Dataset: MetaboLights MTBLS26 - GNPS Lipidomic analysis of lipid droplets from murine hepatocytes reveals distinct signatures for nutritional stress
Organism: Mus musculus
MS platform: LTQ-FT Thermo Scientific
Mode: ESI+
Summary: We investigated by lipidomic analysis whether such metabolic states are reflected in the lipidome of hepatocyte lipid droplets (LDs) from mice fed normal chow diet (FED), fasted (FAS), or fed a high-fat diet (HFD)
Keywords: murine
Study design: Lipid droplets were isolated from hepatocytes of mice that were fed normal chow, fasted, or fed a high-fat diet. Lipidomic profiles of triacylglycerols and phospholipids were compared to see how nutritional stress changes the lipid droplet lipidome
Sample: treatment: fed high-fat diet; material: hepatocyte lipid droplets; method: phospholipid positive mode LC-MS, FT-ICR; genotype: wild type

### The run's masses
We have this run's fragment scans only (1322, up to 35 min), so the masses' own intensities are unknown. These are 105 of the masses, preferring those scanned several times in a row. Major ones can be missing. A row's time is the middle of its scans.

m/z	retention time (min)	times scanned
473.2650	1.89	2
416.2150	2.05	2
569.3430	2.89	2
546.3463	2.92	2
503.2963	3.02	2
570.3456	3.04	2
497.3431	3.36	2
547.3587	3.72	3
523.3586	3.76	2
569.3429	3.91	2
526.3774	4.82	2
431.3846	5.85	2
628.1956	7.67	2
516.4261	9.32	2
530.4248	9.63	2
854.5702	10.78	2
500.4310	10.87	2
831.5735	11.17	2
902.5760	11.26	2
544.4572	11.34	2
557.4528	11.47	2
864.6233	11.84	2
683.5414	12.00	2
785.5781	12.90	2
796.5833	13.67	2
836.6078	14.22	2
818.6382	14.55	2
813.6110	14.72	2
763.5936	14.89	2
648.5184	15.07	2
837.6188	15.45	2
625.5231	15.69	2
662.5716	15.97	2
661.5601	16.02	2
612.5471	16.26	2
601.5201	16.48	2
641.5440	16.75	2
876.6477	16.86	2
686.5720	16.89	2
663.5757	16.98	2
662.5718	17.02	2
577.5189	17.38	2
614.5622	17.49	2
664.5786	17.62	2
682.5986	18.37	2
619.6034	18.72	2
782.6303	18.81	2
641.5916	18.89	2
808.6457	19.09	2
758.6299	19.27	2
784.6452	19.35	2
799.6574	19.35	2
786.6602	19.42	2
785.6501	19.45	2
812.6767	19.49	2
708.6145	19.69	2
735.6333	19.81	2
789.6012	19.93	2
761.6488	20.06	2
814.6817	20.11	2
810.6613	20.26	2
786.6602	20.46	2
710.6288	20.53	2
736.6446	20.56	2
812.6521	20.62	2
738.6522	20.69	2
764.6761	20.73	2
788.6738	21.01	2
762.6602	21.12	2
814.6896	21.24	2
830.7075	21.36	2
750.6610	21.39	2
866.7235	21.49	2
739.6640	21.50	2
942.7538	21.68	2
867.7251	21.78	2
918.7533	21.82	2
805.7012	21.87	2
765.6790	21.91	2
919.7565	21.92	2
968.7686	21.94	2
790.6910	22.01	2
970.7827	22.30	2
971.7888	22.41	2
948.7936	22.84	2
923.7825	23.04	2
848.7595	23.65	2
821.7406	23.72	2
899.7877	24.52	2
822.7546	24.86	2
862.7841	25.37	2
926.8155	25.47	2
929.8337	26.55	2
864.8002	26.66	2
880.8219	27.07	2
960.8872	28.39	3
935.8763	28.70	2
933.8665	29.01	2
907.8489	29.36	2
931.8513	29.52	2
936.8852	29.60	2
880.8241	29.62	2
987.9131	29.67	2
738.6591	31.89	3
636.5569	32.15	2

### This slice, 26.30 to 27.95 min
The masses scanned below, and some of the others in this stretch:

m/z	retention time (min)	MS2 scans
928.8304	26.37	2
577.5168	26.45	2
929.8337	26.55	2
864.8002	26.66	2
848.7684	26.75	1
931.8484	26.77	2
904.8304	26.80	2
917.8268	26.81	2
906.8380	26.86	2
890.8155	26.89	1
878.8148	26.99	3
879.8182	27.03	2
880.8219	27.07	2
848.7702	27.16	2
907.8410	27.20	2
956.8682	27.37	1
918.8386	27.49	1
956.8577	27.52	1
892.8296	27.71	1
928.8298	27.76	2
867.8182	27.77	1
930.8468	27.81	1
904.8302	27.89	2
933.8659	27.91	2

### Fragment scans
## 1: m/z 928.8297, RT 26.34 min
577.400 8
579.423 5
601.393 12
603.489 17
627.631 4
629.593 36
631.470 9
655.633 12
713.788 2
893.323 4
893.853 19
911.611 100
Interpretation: The ion is C59H110NO6+. A better scan would help confirm this. Much of the strong signal is not assigned to this ion.

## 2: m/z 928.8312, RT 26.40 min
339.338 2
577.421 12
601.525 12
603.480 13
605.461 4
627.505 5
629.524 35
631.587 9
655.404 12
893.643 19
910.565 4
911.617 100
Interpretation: Tentative composition C59H110NO6+. Much of the strong signal is not assigned to this ion.

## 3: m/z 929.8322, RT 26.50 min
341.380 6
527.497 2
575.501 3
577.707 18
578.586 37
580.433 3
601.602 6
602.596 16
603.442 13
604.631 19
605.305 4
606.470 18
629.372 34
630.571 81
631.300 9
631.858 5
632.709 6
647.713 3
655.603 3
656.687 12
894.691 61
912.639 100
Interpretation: Tentative composition C59H110NO6+. The selected precursor is its M+1 isotope peak.

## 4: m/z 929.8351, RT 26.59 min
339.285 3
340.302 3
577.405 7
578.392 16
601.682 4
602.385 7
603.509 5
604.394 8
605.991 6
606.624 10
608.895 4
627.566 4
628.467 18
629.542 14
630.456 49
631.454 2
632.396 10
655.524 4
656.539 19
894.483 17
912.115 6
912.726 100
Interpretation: Tentative composition C59H110NO6+. The selected precursor is its M+1 isotope peak.

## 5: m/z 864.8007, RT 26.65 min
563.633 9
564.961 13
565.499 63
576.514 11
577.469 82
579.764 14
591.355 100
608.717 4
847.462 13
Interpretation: The ion is C54H106NO6+. A better scan would help confirm this. Much of the strong signal is not assigned to this ion.

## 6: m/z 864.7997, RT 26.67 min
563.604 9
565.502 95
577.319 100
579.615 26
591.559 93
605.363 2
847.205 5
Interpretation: The ion is C54H106NO6+. Confidence 0.96. Likely class: Glycerolipids. A better scan would help confirm this.

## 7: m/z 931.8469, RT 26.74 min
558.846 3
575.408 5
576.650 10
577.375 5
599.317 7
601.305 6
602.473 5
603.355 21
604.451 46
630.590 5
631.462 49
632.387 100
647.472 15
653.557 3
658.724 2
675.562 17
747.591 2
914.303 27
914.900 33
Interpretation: Tentative composition C59H112NO6+. The selected precursor is its M+1 isotope peak.

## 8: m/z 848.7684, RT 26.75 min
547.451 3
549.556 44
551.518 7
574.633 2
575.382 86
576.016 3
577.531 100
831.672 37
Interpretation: Tentative composition C53H102NO6+. A better scan would help confirm this.

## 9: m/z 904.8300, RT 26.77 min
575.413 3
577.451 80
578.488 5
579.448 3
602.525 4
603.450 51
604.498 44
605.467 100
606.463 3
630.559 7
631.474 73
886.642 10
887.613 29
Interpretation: The ion is C57H110NO6+. A better scan would help confirm this. Much of the strong signal is not assigned to this ion.

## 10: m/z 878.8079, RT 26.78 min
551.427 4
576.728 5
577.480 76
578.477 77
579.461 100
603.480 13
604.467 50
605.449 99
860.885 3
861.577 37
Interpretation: Tentative composition C55H108NO6+. A better scan would help confirm this. Much of the strong signal is not assigned to this ion.

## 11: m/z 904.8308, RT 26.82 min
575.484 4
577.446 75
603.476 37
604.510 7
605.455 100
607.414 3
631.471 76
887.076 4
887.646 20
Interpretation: Tentative composition C57H110NO6+. Much of the strong signal is not assigned to this ion.

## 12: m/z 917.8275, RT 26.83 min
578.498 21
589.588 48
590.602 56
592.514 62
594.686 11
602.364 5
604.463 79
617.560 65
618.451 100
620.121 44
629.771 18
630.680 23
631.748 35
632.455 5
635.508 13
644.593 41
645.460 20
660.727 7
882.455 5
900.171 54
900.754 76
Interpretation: Tentative composition C58H110NO6+. The selected precursor is its M+1 isotope peak.

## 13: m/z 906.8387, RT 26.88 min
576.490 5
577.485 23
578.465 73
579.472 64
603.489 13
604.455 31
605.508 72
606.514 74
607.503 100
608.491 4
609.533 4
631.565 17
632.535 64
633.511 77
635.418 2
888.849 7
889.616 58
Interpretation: Tentative composition C57H112NO6+. A better scan would help confirm this. Much of the strong signal is not assigned to this ion.

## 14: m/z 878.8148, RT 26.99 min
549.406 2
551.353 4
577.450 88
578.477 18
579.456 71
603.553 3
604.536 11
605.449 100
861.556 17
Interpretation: Tentative composition C55H108NO6+. Much of the strong signal is not assigned to this ion.

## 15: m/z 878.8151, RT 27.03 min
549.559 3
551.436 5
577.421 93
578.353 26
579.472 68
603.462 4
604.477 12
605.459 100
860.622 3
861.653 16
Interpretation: Tentative composition C55H108NO6+. A better scan would help confirm this. Much of the strong signal is not assigned to this ion.

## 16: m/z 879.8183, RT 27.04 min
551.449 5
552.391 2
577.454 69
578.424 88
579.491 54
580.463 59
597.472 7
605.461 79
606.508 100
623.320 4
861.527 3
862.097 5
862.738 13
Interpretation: Tentative composition C55H108NO6+. The selected precursor is its M+1 isotope peak.

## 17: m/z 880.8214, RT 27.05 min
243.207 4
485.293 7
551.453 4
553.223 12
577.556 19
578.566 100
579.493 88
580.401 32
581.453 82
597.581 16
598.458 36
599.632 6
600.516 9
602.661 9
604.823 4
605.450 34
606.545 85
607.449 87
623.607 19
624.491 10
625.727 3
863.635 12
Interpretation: Tentative composition C55H108NO6+. The selected precursor is its M+2 isotope peak.

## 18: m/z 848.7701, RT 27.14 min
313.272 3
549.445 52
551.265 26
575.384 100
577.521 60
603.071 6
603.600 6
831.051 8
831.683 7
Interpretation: Tentative composition C53H102NO6+. Much of the strong signal is not assigned to this ion.

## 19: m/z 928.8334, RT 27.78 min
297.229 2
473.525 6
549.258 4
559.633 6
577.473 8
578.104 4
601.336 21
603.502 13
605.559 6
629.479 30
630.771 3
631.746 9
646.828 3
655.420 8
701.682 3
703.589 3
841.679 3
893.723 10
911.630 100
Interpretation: Tentative composition C59H110NO6+. Much of the strong signal is not assigned to this ion.

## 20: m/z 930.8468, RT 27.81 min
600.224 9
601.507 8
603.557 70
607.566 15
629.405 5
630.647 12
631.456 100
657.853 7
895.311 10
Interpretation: Tentative composition C59H112NO6+. Much of the strong signal is not assigned to this ion.

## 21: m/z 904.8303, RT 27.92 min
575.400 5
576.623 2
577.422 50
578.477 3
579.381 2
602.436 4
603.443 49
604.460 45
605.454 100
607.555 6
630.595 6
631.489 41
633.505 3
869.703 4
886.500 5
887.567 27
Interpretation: Tentative composition C57H110NO6+. A better scan would help confirm this. Much of the strong signal is not assigned to this ion.

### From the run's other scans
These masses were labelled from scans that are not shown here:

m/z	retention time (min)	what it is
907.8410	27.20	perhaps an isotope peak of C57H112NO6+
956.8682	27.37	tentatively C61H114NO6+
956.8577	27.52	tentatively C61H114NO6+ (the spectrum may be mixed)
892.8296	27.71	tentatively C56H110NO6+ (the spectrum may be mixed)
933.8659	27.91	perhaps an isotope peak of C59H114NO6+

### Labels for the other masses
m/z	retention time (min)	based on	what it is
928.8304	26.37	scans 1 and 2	probably C59H110NO6+ (the spectrum may be mixed)
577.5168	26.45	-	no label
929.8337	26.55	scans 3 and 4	perhaps an isotope peak of C59H110NO6+
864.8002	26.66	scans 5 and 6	probably C54H106NO6+ (the spectrum may be mixed)
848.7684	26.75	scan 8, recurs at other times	tentatively C53H102NO6+ (perhaps background, or a peak's tail)
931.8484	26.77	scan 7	perhaps an isotope peak of C59H112NO6+
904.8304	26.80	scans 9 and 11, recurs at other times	probably C57H110NO6+ (the spectrum may be mixed) (perhaps background, or a peak's tail)
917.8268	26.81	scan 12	perhaps an isotope peak of C58H110NO6+
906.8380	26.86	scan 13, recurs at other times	tentatively C57H112NO6+ (the spectrum may be mixed) (perhaps background, or a peak's tail)
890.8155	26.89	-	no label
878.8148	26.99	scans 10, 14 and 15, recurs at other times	tentatively C55H108NO6+ (the spectrum may be mixed) (perhaps background, or a peak's tail)
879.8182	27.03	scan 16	perhaps an isotope peak of C55H108NO6+
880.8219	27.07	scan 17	perhaps an isotope peak of C55H108NO6+
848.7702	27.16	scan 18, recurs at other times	tentatively C53H102NO6+ (the spectrum may be mixed) (perhaps background, or a peak's tail)
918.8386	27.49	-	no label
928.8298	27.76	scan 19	tentatively C59H110NO6+ (the spectrum may be mixed)
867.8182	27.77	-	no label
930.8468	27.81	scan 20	tentatively C59H112NO6+ (the spectrum may be mixed)
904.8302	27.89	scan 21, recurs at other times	tentatively C57H110NO6+ (the spectrum may be mixed) (perhaps background, or a peak's tail)